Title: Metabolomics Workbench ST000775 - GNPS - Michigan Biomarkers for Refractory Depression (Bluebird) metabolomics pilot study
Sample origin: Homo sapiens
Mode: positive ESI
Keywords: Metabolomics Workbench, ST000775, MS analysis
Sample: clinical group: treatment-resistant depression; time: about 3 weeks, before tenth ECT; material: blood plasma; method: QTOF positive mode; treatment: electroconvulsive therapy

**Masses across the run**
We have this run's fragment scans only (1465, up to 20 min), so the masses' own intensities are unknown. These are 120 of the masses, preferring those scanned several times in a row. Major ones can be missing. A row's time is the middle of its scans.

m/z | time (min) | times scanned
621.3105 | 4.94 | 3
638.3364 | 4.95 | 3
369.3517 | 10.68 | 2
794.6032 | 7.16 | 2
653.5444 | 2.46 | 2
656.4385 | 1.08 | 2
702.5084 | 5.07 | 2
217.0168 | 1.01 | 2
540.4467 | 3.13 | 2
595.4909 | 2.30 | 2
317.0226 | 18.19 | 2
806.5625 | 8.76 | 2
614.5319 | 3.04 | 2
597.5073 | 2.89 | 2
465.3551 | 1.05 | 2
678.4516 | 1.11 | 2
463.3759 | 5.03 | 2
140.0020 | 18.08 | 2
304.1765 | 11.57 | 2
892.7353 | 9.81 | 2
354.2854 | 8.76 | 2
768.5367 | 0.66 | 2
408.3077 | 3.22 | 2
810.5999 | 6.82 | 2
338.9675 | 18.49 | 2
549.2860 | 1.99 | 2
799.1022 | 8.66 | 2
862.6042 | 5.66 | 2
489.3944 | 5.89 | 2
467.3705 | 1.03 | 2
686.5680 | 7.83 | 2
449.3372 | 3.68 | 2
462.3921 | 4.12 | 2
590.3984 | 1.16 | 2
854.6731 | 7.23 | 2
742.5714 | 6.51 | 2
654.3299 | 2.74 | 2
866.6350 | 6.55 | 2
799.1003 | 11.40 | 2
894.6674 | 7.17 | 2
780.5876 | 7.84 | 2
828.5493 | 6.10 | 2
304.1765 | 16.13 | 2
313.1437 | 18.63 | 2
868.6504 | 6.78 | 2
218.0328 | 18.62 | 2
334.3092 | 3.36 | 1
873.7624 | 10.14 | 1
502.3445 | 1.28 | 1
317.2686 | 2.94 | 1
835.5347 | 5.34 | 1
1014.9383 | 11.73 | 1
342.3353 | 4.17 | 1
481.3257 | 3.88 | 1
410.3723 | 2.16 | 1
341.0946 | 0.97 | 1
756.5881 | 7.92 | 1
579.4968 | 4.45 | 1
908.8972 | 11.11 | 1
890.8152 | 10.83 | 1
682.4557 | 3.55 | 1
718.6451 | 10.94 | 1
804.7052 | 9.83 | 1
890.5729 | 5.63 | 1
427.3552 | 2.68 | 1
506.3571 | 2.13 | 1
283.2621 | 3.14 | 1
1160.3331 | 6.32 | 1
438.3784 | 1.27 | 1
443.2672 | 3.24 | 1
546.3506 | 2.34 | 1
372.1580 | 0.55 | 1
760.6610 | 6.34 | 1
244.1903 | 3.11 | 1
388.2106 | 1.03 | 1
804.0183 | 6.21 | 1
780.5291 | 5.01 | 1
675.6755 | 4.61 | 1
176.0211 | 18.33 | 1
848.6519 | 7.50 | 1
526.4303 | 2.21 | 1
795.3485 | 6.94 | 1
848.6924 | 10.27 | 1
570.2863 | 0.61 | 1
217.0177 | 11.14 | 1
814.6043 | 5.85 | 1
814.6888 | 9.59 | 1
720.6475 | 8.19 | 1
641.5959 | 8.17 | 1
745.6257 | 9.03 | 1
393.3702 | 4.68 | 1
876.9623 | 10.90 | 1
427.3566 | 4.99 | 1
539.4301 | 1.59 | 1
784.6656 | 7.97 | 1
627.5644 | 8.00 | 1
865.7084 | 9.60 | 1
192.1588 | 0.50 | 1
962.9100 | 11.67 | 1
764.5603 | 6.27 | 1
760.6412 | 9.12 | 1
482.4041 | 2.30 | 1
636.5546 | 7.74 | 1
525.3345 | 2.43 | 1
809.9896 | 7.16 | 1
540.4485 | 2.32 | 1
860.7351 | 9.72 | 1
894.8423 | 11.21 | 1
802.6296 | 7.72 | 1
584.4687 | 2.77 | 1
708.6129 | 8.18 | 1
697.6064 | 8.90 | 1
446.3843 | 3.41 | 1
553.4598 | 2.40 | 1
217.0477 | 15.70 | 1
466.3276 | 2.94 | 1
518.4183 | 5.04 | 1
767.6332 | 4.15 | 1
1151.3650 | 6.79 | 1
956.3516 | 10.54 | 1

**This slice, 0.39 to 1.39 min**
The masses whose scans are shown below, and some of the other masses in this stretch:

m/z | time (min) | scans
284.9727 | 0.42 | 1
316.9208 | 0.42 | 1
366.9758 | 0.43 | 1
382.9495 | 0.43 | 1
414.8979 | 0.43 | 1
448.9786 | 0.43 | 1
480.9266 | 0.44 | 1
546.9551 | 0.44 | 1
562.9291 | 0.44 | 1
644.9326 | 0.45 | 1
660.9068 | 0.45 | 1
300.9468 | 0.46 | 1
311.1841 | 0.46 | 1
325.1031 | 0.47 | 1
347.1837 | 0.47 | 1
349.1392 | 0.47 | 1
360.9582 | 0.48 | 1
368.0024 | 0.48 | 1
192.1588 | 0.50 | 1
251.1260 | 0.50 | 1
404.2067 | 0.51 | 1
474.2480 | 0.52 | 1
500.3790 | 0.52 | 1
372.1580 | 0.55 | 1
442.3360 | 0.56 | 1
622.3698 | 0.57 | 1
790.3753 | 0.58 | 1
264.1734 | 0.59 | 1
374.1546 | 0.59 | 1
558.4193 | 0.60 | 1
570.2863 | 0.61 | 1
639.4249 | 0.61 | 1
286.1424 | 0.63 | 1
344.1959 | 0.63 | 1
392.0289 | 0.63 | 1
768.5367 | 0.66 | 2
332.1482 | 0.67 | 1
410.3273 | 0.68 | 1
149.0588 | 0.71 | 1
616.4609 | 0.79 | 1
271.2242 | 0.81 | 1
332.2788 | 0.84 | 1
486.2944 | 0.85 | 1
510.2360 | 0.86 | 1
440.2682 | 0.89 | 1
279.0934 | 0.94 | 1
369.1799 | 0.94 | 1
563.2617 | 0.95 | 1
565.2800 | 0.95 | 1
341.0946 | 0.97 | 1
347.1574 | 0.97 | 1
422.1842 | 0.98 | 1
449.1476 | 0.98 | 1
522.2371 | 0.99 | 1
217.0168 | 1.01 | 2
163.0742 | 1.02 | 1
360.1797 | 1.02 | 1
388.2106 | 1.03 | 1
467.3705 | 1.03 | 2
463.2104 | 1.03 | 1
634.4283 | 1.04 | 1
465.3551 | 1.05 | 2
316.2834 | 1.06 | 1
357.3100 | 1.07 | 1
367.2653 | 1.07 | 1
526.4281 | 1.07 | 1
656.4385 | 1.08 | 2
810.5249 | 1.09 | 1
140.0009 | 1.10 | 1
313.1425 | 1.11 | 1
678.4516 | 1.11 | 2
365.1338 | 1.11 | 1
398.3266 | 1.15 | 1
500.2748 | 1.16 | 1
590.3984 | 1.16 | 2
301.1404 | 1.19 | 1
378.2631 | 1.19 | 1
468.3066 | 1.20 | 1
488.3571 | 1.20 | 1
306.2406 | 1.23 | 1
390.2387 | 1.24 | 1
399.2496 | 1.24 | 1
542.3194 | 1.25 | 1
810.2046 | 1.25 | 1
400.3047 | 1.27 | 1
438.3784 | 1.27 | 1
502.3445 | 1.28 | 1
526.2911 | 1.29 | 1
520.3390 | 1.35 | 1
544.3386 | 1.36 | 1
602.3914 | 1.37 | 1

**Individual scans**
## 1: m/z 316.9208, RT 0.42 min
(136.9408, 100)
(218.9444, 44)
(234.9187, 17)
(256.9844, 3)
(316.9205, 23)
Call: Probably not a sample metabolite as such: salt cluster ion, C4H9O8PNaK2+.

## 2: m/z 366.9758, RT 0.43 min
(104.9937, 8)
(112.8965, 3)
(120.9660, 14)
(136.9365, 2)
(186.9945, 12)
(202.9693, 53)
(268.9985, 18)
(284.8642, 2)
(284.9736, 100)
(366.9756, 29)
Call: Reads as inorganic or metal-containing ion.

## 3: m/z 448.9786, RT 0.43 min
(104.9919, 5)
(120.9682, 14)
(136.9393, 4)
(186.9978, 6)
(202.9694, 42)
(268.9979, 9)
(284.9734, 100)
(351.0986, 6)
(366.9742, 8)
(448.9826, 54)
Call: Reads as inorganic or metal-containing ion.

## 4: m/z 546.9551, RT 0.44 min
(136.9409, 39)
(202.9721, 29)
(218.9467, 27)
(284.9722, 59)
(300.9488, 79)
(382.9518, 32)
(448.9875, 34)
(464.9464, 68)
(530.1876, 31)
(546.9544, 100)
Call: Reads as inorganic or metal-containing ion.

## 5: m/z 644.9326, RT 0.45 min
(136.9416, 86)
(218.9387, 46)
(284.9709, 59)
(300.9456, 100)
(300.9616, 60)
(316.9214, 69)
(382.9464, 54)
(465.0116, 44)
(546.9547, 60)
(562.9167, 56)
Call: Reads as inorganic or metal-containing ion. This scan alone may not settle the call.

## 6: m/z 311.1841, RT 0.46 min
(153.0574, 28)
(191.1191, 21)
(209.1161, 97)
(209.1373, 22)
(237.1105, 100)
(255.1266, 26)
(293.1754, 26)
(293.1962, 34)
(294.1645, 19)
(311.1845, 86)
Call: Neutral losses: H2O to 293.1754. Best ion formula, uncertain: C17H27O5+. The call may need more than this one scan.

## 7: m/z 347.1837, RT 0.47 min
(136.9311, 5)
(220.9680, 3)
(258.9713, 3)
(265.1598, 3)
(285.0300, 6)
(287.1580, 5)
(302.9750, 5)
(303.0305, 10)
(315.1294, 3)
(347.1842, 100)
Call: Not annotated.

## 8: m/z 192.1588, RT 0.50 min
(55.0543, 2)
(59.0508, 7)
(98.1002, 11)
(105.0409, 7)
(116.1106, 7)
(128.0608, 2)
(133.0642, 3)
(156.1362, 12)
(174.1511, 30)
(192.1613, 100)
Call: Best ion formula, uncertain: C9H22NO3+. The call may need more than this one scan.

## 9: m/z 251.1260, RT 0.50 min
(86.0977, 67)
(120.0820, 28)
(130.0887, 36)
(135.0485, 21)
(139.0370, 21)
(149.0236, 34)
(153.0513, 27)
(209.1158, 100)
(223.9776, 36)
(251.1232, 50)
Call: Neutral losses: C2H2O to 209.1158. Small ions: 120.0820 C8H10N+, 86.0977 C5H12N+. Often a marker: 120.0820 (phenylalanine immonium), 86.0977 (leucine or isoleucine immonium); isomers are possible.

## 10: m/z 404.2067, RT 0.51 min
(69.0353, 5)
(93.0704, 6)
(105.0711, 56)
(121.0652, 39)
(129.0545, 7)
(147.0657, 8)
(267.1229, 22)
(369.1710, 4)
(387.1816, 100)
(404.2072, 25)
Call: Peaks explained: 387.1816 C22H27O6+, 267.1229 C14H19O5+, 121.0652 C8H9O+, 105.0711 C8H9+. C22H30NO6+; most likely C22H26O6 as [M+NH4]+. No structure assigned.
Possible structures for C22H26O6 [M+NH4]+ (probability): 47% Cc1ccc(C2OC3COC(c4ccc(C)cc4)OC3C(C(O)CO)O2)cc1; 6% Cc1cccc(C2OC3COC(c4cccc(C)c4)OC3C(C(O)CO)O2)c1; 5% Cc1ccccc1C1OC2COC(c3ccccc3C)OC2C(C(O)CO)O1; 4% Cc1ccc(C2OCC(C3OC(c4ccc(C)cc4)OC3C(O)CO)O2)cc1; 38% something else

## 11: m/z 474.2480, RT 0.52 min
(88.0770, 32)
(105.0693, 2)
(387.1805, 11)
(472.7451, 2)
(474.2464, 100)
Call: Ranked ion formulas (unconfirmed): C26H36NO7+, score 0.58. If C26H36NO7+: fragment formulas: 387.1805 C22H27O6+, 105.0693 C8H9+, 88.0770 C4H10NO+.

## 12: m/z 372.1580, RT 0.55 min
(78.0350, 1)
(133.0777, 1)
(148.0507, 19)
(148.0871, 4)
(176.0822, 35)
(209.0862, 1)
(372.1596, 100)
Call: Assigned ions: 176.0822 C9H10N3O+, 148.0871 C8H10N3+, 148.0507 C7H6N3O+, 133.0777 C7H14Cl+. Trazodone, C19H22ClN5O, [M+H]+, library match (level 2). SMILES O=c1n(CCCN2CCN(c3cccc(Cl)c3)CC2)nc2ccccn12. Class: Organoheterocyclic compounds / Diazinanes.

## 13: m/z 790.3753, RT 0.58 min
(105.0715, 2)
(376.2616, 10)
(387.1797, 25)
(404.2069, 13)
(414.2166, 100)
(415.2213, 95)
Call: Elutes with scan 10, and together they fit one molecule, C22H26O6, as [M+NH4]+ there and [2M+NH4]+ here. So this ion is probably C44H56NO12+.

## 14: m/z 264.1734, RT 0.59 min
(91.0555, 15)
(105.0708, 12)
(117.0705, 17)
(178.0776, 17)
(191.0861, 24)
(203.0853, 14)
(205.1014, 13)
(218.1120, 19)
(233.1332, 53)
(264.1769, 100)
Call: Neutral losses: CH5N to 233.1332, C3H9N to 205.1014. Small ions: 117.0705 C9H9+, 105.0708 C8H9+, 91.0555 C7H7+. Often a marker: 91.0555 (benzyl or tropylium); isomers are possible.

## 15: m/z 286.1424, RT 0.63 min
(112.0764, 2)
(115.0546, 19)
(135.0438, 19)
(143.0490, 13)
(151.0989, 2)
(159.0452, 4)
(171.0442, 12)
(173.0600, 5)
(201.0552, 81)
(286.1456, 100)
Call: Neutral losses: C5H11N (piperidine) to 201.0552. [M+H]+, C17H19NO3, c12ccc(C=CC=CC(=O)N3CCCCC3)cc1OCO2, Piperine [level 2]. Class: Alkaloids and derivatives.

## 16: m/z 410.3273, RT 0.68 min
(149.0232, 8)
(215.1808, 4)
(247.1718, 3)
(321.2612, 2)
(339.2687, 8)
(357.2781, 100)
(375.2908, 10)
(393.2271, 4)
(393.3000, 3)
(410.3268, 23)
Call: Fragments: 375.2908 C24H39O3+, 357.2781 C24H37O2+, 339.2687 C24H35O+, 149.0232 C8H5O3+. ChenoDeoxyCholic acid, CC(CCC(=O)O)C1CCC2C3C(O)CC4CC(O)CCC4(C)C3CCC12C or a close isomer (C24H40O4, [M+NH4]+). Class: Steroids and steroid derivatives.

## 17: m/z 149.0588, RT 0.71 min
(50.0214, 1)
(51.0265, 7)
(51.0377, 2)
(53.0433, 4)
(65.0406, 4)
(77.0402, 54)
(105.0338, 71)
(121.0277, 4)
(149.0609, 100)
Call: Best ion formula, uncertain: C9H9O2+. The call may need more than this one scan.
Possible structures (probability): 21% 2-Hydroxyethyl benzoate, O=C(OCCO)c1ccccc1 as [M+H-H2O]+; 3% 2-phenyl-1,3-dioxolan-2-ol, OC1(c2ccccc2)OCCO1 as [M+H-H2O]+; 3% Vinyl benzoate, C=COC(=O)c1ccccc1 as [M+H]+; 73% something else

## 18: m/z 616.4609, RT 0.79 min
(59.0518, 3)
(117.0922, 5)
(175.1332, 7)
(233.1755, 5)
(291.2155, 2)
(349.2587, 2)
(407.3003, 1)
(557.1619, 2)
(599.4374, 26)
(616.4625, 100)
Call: Neutral losses: NH3 to 599.4374. Assigned ions: 599.4374 C30H63O11+, 291.2155 C15H31O5+, 233.1755 C12H25O4+, 175.1332 C9H19O3+, 117.0922 C6H13O2+. Tentatively PPG (10), CC(O)COC(C)COC(C)COC(C)COC(C)COC(C)COC(C)COC(C)COC(C)COC(C)CO (C30H62O11, [M+NH4]+). Class: Organooxygen compounds.
Possible structures for C30H62O11 [M+NH4]+ (probability): 67% PPG (10), CC(O)COC(C)COC(C)COC(C)COC(C)COC(C)COC(C)COC(C)COC(C)COC(C)CO; 11% CC(O)COC(C)COC(C)COC(C)COC(C)COCC(C)OCC(C)OCC(C)OCC(C)OCC(C)O; 22% something else

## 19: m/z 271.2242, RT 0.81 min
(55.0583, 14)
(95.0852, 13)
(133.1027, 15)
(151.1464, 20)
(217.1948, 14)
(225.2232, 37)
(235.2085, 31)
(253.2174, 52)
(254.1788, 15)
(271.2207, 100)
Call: Neutral losses: 3 H2O to 217.1948.

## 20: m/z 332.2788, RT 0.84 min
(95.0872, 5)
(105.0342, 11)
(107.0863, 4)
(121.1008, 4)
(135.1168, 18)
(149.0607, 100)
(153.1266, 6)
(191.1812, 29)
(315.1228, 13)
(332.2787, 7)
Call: Best ion formula, uncertain: C18H38NO4+. This scan alone may not settle the call.

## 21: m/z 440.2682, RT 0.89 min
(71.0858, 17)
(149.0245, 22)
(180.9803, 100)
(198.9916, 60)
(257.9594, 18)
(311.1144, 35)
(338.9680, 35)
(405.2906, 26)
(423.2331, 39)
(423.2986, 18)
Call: Fragment formulas: 198.9916 C4H7O7S+, 180.9803 C4H5O6S+, 149.0245 C8H5O3+, 71.0858 C5H11+. Best ion formula, uncertain: C20H42NO7S+.

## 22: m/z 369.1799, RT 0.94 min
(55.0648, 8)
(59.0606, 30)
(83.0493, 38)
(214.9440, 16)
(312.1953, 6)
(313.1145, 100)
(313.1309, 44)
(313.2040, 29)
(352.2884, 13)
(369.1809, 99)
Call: Fragments: 83.0493 C5H7O+, 59.0606 C2H7N2+. Best ion formula, uncertain: C21H25N2O4+.

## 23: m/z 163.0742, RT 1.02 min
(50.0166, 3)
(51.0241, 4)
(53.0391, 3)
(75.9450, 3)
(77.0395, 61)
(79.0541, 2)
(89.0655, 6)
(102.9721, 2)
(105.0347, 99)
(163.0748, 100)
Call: Assigned ions: 105.0347 C7H5O+, 77.0395 C6H5+, 51.0241 C4H3+. Ion formula C10H11O2+; adduct and structure open.
Possible structures (probability): 32% Allyl benzoate, C=CCOC(=O)c1ccccc1 as [M+H]+; 7% Benzoylacetone, CC(=O)CC(=O)c1ccccc1 as [M+H]+; 4% cyclopropyl benzoate, O=C(OC1CC1)c1ccccc1 as [M+H]+; 3% 3-hydroxypropyl benzoate, O=C(OCCCO)c1ccccc1 as [M+H-H2O]+; 3% 2-hydroxypropyl benzoate, CC(O)COC(=O)c1ccccc1 as [M+H-H2O]+; 51% something else

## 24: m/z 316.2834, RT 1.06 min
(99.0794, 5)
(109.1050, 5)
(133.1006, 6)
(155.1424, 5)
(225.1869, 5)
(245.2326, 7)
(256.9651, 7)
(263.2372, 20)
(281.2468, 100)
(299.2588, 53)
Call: Fragments: 299.2588 C18H35O3+, 281.2468 C18H33O2+, 263.2372 C18H31O+, 133.1006 C10H13+. C18H38NO3+; most likely C18H34O3 as [M+NH4]+. No structure assigned. Class: Fatty Acyls.
Possible structures for C18H34O3 [M+NH4]+ (probability): 19% 10-Oxooctadecanoic acid, CCCCCCCCC(=O)CCCCCCCCC(=O)O; 13% FA 18:1+1O, CCCCCCCCC1OC1CCCCCCCC(=O)O; 10% 9-Oxooctadecanoic acid, CCCCCCCCCC(=O)CCCCCCCC(=O)O; 3% 8-oxo-octadecanoic acid, CCCCCCCCCCC(=O)CCCCCCC(=O)O; 3% 12-Oxooctadecanoic acid, CCCCCCC(=O)CCCCCCCCCCC(=O)O; 52% something else

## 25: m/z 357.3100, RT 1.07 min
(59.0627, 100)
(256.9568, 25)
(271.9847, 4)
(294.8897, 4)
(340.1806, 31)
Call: Ion formula C20H41N2O3+; adduct and structure open. This ion alone may not settle the call. Some main peaks are unassigned, so the spectrum may be mixed.

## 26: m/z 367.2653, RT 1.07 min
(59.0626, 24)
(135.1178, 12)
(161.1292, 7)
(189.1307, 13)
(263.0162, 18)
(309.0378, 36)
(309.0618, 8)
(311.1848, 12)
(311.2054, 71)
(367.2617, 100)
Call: Neutral losses: C4H8 to 311.2054. Small ions: 135.1178 C10H15+.

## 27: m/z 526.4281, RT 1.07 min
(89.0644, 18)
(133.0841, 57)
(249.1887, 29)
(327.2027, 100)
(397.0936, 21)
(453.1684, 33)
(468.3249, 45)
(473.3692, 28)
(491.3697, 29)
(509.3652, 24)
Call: Unassigned.

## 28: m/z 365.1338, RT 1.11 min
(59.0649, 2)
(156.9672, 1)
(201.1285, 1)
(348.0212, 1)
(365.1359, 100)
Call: Best ion formula, uncertain: C20H22NaO5+. This ion alone may not settle the call.

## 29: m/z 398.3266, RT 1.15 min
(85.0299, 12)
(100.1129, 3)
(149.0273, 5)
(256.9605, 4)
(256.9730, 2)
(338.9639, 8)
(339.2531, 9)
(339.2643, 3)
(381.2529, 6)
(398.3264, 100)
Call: Fragment formulas: 339.2531 C20H35O4+, 100.1129 C6H14N+. Lipid: CAR 16:1 (C23H43NO4, [M+H]+).

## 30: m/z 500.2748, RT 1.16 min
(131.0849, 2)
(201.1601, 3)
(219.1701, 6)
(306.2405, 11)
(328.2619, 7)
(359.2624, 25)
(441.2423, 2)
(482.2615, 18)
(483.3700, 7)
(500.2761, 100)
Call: Peaks explained: 441.2423 C23H38O6P+, 131.0849 C10H11+. lysophosphatidylethanolamine; LPE 20:5; C25H42NO7P; [M+H]+.

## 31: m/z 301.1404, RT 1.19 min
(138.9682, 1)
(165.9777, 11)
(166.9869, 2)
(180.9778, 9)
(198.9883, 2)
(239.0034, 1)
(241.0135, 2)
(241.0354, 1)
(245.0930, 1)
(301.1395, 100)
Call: Best ion formula, uncertain: C16H22NaO4+.

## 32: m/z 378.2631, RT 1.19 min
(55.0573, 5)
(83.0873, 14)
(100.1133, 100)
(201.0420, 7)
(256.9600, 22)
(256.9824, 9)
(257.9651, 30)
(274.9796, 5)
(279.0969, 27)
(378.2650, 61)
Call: C22H36NO4+; most likely C22H35NO4 as [M+H]+. No structure assigned. This scan alone may not settle the call.
Possible structures for C22H35NO4 [M+H]+ (probability): 14% CCCCCCCCOC(=O)c1ccccc1C(=O)OCCN(CC)CC; 86% something else

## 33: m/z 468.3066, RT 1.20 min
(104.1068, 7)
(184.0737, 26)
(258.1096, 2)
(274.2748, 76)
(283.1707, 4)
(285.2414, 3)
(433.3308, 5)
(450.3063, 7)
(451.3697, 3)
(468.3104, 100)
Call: Fragments: 274.2748 C16H36NO2+, 184.0737 C5H15NO4P+, 104.1068 C5H14NO+. Lipid: LPC 14:0 (C22H46NO7P, [M+H]+). Branching and the place of the chain on the backbone are not determined.

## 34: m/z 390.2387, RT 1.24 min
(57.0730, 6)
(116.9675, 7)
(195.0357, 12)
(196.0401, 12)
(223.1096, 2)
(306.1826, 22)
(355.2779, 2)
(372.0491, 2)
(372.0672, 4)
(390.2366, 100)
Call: Ranked ion formulas (unconfirmed): C19H37NO5P+, score 0.11.

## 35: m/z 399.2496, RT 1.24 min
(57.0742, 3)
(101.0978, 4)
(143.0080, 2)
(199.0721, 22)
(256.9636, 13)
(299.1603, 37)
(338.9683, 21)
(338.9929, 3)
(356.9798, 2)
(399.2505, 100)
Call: Ion formula C18H40O7P+; adduct and structure open. This scan alone may not settle the call.

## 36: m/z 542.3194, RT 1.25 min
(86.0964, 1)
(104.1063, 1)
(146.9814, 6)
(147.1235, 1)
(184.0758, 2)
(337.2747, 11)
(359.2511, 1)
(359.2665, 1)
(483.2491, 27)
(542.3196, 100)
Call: Neutral losses: C3H9N to 483.2491. Fragments: 483.2491 C23H41NaO7P+, 184.0758 C12H10NO+, 146.9814 C2H5NaO4P+. C26H50NNaO7P+; most likely C26H50NO7P as [M+Na]+. No structure assigned. Class: Glycerophospholipids.

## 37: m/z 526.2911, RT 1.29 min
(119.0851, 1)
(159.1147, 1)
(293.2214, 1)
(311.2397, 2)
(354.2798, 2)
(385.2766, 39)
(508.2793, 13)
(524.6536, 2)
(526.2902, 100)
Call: Assigned product ions: 385.2766 C25H37O3+, 311.2397 C22H31O+. Level 3: LPE 22:6 | C27H44NO7P | [M+H]+.

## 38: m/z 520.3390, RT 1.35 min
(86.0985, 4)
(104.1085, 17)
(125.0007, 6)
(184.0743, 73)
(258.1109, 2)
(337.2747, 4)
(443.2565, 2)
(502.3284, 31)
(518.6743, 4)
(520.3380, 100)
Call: Assigned ions: 502.3284 C26H49NO6P+, 184.0743 C5H15NO4P+. Level 3: LPC 18:2 | C26H50NO7P | [M+H]+.

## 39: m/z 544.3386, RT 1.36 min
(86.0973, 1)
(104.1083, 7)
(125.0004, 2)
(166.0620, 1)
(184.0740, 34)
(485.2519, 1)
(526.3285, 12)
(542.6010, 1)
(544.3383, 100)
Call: Assigned ions: 526.3285 C28H49NO6P+, 184.0740 C5H15NO4P+, 125.0004 C2H6O4P+, 104.1083 C5H14NO+. lysophosphatidylcholine; LPC 20:4; C28H50NO7P; [M+H]+.

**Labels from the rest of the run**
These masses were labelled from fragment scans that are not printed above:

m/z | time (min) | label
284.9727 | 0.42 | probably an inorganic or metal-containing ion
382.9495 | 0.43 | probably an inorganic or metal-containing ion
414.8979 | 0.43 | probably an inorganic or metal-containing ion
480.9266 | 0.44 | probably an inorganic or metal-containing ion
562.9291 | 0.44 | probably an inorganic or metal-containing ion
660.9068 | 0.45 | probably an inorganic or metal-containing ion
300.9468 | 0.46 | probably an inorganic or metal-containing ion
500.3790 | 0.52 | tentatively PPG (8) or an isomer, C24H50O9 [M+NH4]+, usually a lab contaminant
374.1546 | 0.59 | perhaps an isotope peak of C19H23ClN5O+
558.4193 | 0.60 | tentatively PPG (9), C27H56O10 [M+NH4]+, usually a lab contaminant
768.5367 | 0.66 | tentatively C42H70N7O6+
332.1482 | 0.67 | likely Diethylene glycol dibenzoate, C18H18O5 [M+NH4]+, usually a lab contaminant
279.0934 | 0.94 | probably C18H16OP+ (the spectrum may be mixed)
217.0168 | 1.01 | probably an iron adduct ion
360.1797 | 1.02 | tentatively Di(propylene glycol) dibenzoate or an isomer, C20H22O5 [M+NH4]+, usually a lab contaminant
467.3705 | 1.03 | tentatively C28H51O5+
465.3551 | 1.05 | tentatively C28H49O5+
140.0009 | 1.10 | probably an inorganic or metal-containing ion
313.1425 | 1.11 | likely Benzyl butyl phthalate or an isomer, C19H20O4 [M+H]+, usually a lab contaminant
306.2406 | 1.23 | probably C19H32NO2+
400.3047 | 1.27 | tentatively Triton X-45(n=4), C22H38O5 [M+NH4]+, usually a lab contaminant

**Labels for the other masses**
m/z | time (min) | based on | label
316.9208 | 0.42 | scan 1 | probably a salt cluster ion
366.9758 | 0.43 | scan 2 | probably an inorganic or metal-containing ion
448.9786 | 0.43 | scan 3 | probably an inorganic or metal-containing ion
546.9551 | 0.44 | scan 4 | probably an inorganic or metal-containing ion
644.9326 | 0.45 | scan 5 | probably an inorganic or metal-containing ion
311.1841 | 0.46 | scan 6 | tentatively C17H27O5+
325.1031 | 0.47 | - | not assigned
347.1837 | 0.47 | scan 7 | not assigned
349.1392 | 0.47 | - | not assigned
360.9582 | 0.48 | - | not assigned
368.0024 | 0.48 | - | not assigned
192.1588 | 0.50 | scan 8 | tentatively C9H22NO3+
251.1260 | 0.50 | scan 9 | not assigned
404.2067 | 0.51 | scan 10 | probably C22H26O6 [M+NH4]+
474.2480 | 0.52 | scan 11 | not assigned
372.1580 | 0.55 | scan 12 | putatively Trazodone, C19H22ClN5O [M+H]+
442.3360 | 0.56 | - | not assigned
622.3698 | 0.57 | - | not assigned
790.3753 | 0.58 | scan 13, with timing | probably [2M+NH4]+ of the molecule that gives 404.2067 (C22H26O6)
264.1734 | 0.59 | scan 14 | not assigned
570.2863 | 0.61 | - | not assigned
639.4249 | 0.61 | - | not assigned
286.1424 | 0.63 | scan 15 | putatively Piperine, C17H19NO3 [M+H]+
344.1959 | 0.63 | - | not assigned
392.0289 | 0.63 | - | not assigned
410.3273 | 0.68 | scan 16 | ChenoDeoxyCholic acid or an isomer, C24H40O4 [M+NH4]+
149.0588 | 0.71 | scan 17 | tentatively C9H9O2+
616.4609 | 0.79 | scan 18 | tentatively PPG (10), C30H62O11 [M+NH4]+, usually a lab contaminant
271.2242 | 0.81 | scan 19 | not assigned
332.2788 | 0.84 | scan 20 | tentatively C18H38NO4+
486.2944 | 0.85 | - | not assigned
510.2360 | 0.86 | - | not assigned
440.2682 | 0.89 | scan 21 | tentatively C20H42NO7S+
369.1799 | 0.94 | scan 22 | tentatively C21H25N2O4+
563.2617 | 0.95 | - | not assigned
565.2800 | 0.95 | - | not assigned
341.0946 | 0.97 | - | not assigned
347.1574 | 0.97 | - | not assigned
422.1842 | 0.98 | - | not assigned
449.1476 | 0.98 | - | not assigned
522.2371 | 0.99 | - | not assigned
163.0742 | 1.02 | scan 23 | C10H11O2+
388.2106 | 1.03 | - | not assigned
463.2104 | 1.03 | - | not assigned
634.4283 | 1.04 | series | probably an ethoxylated polymer, in a series with steps of C2H4O
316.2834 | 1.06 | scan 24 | probably C18H34O3 [M+NH4]+
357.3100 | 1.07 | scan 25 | probably C20H41N2O3+ (the spectrum may be mixed)
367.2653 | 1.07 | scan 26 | not assigned
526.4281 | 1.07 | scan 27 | not assigned
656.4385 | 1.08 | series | probably an ethoxylated polymer, in a series with steps of C2H4O
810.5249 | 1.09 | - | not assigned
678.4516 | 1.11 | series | probably an ethoxylated polymer, in a series with steps of C2H4O
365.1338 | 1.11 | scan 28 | tentatively C20H22NaO5+
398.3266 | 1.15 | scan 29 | CAR 16:1, C23H43NO4 [M+H]+
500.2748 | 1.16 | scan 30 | LPE 20:5, C25H42NO7P [M+H]+
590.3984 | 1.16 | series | probably an ethoxylated polymer, in a series with steps of C2H4O
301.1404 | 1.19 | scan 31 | tentatively C16H22NaO4+
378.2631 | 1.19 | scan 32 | probably C22H35NO4 [M+H]+
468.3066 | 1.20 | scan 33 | LPC 14:0, C22H46NO7P [M+H]+
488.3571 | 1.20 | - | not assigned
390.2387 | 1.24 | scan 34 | not assigned
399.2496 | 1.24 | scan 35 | probably C18H40O7P+
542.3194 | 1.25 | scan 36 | probably C26H50NO7P [M+Na]+
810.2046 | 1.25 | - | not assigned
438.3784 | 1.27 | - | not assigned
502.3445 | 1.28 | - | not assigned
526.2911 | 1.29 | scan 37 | LPE 22:6, C27H44NO7P [M+H]+
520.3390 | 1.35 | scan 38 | LPC 18:2, C26H50NO7P [M+H]+
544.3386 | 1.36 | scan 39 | LPC 20:4, C28H50NO7P [M+H]+
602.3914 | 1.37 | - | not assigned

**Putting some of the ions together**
- At 0.51 min, 2 masses probably come from one molecule, C22H26O6: 404.2067 [M+NH4]+ and 790.3753 [2M+NH4]+.